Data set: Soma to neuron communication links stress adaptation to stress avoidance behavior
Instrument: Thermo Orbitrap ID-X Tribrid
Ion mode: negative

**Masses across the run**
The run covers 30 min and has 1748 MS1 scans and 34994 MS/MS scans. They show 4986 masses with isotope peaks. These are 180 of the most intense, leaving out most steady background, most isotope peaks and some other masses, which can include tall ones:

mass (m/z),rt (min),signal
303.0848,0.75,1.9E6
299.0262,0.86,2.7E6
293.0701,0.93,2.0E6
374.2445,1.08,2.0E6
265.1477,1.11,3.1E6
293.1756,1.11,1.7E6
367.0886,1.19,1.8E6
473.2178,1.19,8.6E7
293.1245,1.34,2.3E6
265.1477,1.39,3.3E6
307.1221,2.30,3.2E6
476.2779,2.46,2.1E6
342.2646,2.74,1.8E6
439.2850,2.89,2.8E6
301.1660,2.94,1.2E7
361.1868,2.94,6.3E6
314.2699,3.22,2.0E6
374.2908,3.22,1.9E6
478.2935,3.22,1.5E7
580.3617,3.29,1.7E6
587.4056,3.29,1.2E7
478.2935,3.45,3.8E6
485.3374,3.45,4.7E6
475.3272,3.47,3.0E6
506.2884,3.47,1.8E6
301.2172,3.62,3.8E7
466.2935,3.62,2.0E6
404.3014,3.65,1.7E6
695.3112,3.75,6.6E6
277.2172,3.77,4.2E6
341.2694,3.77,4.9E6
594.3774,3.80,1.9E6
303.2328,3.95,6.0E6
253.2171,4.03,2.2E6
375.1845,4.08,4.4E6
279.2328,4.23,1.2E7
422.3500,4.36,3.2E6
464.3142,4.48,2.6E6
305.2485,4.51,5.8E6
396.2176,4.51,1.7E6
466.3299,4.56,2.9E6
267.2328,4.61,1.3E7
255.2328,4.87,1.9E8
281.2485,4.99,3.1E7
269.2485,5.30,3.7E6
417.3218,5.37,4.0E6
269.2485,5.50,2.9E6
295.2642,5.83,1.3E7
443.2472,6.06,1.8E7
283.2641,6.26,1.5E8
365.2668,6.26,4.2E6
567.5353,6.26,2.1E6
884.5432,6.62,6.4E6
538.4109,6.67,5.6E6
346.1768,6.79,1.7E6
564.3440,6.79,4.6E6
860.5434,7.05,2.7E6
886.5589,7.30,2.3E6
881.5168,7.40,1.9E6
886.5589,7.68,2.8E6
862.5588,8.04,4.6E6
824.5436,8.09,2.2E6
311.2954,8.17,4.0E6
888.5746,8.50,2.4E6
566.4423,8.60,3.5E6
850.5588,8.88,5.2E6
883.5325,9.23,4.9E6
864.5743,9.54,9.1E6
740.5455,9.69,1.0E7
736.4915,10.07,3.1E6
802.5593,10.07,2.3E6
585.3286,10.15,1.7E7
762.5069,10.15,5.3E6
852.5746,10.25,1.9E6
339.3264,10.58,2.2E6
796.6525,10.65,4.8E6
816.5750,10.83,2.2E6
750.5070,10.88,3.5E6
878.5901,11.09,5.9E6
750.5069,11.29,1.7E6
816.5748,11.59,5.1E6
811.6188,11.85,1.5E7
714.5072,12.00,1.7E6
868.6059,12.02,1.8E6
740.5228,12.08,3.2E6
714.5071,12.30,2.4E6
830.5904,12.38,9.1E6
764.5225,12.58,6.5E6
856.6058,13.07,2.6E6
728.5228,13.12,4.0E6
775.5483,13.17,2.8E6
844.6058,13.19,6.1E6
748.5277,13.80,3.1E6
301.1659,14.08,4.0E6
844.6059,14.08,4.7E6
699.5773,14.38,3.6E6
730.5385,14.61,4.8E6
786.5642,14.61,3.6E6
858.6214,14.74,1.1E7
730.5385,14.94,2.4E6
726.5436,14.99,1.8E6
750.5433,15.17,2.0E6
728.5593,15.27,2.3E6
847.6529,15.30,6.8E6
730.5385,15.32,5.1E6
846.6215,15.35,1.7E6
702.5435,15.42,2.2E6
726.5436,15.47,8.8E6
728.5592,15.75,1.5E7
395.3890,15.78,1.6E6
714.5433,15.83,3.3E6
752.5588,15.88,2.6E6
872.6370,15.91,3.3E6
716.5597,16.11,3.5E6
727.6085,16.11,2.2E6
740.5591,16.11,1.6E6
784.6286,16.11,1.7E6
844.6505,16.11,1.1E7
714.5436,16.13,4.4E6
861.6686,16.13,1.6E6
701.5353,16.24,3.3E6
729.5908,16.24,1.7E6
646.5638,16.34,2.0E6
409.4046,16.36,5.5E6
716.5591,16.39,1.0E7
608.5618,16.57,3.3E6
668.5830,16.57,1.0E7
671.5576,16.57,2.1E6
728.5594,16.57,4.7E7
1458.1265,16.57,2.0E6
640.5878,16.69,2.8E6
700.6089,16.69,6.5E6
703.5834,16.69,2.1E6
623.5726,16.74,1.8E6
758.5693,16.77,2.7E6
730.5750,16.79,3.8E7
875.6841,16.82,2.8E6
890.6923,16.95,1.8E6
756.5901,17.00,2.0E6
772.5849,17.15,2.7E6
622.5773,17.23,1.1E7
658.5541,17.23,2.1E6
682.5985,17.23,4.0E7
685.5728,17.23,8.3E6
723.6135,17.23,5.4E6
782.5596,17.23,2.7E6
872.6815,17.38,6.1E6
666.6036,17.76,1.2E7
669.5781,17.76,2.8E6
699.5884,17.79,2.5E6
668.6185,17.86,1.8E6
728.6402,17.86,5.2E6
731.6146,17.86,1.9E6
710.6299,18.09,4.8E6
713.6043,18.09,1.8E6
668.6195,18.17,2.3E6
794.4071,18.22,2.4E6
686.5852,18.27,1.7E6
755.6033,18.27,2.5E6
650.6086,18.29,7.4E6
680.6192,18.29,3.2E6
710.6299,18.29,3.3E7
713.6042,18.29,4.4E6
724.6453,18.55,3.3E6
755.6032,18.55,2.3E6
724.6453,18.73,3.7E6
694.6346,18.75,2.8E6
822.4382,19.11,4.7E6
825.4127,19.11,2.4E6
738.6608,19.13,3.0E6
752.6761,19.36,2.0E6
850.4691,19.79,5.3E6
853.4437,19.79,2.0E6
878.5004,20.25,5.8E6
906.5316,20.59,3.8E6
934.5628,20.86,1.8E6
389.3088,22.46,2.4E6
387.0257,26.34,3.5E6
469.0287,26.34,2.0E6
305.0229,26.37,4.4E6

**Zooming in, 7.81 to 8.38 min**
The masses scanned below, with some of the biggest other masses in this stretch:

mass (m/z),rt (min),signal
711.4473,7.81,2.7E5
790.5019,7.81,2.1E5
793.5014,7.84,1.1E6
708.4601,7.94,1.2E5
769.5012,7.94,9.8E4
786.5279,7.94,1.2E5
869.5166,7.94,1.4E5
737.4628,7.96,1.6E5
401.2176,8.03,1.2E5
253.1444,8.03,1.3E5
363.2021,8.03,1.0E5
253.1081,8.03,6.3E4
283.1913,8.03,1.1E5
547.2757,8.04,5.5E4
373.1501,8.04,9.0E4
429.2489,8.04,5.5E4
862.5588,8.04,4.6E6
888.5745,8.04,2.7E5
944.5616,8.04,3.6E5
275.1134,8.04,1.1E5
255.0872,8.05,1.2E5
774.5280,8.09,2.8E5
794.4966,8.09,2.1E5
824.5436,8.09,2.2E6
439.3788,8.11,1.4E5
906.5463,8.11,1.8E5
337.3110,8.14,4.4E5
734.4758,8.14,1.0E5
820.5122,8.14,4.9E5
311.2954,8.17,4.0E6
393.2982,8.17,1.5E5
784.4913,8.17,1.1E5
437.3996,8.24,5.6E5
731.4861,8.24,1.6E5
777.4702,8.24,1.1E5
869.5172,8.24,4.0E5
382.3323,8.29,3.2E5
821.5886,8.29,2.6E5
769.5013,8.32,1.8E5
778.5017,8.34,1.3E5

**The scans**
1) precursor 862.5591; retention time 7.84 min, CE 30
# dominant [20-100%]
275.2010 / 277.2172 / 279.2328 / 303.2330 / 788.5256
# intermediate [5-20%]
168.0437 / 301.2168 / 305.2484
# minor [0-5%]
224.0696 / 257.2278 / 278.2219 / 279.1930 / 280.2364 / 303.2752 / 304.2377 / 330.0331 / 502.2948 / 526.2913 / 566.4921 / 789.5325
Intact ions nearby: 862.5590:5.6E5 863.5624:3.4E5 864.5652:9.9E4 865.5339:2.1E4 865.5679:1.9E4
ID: Assigned product ions: 279.2328 C18H31O2-, 277.2172 C18H29O2-. [M+CH3COO]- of PC 38:7, C46H78NO8P (rule-based lipid annotation).

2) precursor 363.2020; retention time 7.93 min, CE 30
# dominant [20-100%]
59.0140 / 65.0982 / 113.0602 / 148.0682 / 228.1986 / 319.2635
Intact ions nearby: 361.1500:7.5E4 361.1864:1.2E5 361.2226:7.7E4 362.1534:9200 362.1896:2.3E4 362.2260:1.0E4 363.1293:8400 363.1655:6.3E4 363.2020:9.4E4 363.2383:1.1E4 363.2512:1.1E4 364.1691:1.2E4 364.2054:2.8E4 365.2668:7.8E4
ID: Fragment formulas: 113.0602 C6H9O2-, 59.0140 C2H3O2-. Best ion formula, uncertain: C17H31O8-.

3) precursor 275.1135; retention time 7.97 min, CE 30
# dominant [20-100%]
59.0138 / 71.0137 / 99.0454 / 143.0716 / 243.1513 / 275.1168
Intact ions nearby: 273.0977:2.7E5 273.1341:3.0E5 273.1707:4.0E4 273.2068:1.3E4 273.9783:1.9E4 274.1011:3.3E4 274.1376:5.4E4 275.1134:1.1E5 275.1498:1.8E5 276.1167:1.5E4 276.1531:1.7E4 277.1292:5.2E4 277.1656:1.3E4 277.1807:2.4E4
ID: Best ion formula, uncertain: C12H19O7-. A better scan would help confirm this. The spectrum may be mixed.

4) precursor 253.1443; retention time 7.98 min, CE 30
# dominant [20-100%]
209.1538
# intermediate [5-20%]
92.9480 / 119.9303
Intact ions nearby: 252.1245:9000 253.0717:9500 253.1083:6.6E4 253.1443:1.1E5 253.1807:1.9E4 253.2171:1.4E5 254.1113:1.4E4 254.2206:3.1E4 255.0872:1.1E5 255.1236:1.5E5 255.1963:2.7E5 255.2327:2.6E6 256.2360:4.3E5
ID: Likely formula C14H22O4 ([M-H]-, ion C14H21O4-). The spectrum may be mixed.
Ranked candidates for C14H22O4 [M-H]-: 26% C=C1C(=O)OC(CCCCCCCC)C1C(=O)O | 3% 4-methyl-2-octyl-5-oxo-2H-furan-3-carboxylic acid, CCCCCCCCC1OC(=O)C(C)=C1C(=O)O | 71% not listed

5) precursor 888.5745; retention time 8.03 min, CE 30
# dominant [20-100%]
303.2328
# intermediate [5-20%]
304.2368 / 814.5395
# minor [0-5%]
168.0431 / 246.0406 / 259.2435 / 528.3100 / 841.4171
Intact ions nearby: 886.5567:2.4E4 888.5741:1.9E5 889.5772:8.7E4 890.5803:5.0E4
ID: Fragments: 814.5395 C47H77NO8P-, 303.2328 C20H31O2-. phosphatidylcholine; PC 20:4_20:4; C48H80NO8P; [M+CH3COO]-.

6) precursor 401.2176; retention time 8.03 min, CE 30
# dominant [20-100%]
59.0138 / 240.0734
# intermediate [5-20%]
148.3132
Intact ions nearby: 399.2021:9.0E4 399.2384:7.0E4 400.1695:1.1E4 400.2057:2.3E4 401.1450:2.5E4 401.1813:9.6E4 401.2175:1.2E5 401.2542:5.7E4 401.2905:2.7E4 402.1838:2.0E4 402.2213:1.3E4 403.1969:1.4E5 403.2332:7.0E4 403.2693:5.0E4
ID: Composition C20H33O8-; not identified further. A better scan would help confirm this. The spectrum may be mixed.

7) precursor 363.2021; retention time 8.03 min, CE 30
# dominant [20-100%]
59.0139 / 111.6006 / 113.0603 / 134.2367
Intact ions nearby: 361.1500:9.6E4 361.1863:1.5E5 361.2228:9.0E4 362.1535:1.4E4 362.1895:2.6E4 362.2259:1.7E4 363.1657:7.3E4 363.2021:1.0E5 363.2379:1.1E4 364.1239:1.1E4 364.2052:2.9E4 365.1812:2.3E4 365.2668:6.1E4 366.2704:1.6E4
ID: Assigned product ions: 113.0603 C6H9O2-, 59.0139 C2H3O2-. Composition C17H31O8-; not identified further.

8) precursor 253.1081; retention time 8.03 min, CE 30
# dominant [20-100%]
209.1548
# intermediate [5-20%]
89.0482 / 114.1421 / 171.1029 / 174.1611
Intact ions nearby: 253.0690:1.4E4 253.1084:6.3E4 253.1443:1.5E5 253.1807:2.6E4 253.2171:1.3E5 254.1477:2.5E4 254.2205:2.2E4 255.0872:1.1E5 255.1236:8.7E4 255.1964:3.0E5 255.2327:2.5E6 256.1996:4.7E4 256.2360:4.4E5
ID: Best ion formula, uncertain: C13H17O5-. This ion alone may not settle the call. The spectrum may be mixed.

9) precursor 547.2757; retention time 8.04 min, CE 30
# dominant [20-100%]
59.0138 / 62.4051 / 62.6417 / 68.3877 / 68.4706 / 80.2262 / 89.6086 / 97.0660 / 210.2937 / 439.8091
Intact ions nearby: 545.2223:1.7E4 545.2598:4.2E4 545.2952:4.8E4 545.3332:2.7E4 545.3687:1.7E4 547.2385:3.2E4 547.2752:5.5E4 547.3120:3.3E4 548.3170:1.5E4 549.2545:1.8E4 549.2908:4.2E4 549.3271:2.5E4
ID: Best ion formula, uncertain: C26H43O12-. This ion alone may not settle the call. Some main peaks are unassigned, so the spectrum may be mixed. The spectrum may be mixed.

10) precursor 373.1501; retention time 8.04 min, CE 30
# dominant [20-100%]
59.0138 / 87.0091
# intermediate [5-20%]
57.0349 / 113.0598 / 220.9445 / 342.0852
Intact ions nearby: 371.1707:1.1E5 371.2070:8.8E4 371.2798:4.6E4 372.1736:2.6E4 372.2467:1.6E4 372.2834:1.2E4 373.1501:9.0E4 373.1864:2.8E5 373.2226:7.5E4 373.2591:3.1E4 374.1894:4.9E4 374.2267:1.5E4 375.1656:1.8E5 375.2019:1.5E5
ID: Composition C17H25O9-; not identified further. A better scan would help confirm this. The spectrum may be mixed.

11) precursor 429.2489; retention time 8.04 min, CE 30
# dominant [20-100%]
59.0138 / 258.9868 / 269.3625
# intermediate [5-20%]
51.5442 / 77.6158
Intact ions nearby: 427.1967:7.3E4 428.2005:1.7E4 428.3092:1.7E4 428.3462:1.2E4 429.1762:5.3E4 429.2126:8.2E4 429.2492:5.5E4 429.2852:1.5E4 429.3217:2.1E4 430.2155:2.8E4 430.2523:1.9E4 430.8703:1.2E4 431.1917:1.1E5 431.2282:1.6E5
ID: Best ion formula, uncertain: C22H37O8-. A better scan would help confirm this. The spectrum may be mixed.

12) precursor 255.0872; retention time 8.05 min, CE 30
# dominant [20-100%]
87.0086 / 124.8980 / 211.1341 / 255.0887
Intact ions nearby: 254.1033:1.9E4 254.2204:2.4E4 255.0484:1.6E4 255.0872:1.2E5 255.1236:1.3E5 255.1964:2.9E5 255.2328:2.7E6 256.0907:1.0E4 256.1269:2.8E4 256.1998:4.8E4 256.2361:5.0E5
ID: Best ion formula, uncertain: C12H15O6-. A better scan would help confirm this. The spectrum may be mixed.

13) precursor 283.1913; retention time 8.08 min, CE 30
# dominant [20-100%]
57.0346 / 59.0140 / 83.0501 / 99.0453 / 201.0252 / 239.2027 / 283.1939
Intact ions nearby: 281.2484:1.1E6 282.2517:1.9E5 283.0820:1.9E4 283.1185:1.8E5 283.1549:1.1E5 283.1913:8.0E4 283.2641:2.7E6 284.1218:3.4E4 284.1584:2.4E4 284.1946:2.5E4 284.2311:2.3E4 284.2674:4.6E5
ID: Likely formula C16H28O4 ([M-H]-, ion C16H27O4-). A better scan would help confirm this. The spectrum may be mixed.

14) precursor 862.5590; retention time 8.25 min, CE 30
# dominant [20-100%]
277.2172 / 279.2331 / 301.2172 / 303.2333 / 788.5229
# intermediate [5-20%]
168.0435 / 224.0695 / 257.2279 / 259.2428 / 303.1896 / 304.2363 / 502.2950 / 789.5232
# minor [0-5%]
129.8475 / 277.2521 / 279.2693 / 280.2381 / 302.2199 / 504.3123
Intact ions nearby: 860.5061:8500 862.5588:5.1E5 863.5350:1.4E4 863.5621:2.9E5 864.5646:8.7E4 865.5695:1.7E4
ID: Assigned product ions: 303.2333 C20H31O2-, 301.2172 C20H29O2-. phosphatidylcholine; PC 38:7; C46H78NO8P; [M+CH3COO]-.

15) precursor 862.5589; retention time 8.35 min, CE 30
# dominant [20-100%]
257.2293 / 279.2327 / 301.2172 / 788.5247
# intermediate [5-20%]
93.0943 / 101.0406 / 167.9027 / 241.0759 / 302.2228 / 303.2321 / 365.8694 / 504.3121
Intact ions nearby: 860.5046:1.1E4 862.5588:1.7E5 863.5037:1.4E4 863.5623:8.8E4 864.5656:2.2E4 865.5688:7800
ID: Fragment formulas: 788.5247 C45H75NO8P-, 303.2321 C20H31O2-, 301.2172 C20H29O2-, 279.2327 C18H31O2-, 101.0406 C8H5-. phosphatidylcholine; PC 18:2_20:5; C46H78NO8P; [M+CH3COO]-.

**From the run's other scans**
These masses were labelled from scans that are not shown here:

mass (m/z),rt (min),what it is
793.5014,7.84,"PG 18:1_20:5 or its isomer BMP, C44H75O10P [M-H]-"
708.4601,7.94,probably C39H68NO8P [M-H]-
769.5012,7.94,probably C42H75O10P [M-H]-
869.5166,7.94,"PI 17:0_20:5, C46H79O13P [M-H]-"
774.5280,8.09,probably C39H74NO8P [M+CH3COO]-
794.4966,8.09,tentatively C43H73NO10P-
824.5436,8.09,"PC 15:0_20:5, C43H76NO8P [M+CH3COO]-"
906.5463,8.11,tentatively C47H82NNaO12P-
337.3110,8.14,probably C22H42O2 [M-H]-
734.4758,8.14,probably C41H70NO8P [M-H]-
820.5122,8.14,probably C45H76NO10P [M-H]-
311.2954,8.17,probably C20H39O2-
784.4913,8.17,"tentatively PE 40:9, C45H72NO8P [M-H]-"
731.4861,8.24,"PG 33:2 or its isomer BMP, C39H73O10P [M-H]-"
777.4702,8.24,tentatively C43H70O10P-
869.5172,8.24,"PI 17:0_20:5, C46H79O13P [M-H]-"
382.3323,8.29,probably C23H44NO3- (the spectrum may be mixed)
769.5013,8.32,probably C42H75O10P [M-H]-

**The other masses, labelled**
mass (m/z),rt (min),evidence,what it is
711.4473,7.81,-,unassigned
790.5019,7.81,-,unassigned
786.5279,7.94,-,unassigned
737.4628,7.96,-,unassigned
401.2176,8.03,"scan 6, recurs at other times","probably C20H33O8- (the spectrum may be mixed) (perhaps background, or a peak's tail)"
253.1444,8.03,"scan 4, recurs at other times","probably C14H22O4 [M-H]- (the spectrum may be mixed) (perhaps background, or a peak's tail)"
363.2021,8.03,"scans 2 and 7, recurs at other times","tentatively C17H31O8- (perhaps background, or a peak's tail)"
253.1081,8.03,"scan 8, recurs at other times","tentatively C13H17O5- (the spectrum may be mixed) (perhaps background, or a peak's tail)"
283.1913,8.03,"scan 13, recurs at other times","probably C16H28O4 [M-H]- (the spectrum may be mixed) (perhaps background, or a peak's tail)"
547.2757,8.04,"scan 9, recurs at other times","tentatively C26H43O12- (the spectrum may be mixed) (perhaps background, or a peak's tail)"
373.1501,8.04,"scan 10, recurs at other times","probably C17H25O9- (the spectrum may be mixed) (perhaps background, or a peak's tail)"
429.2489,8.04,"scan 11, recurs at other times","tentatively C22H37O8- (the spectrum may be mixed) (perhaps background, or a peak's tail)"
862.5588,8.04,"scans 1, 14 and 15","PC 38:7, C46H78NO8P [M+CH3COO]-"
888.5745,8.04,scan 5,"PC 20:4_20:4, C48H80NO8P [M+CH3COO]-"
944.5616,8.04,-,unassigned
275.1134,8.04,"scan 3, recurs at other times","tentatively C12H19O7- (the spectrum may be mixed) (perhaps background, or a peak's tail)"
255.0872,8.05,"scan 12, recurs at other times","tentatively C12H15O6- (the spectrum may be mixed) (perhaps background, or a peak's tail)"
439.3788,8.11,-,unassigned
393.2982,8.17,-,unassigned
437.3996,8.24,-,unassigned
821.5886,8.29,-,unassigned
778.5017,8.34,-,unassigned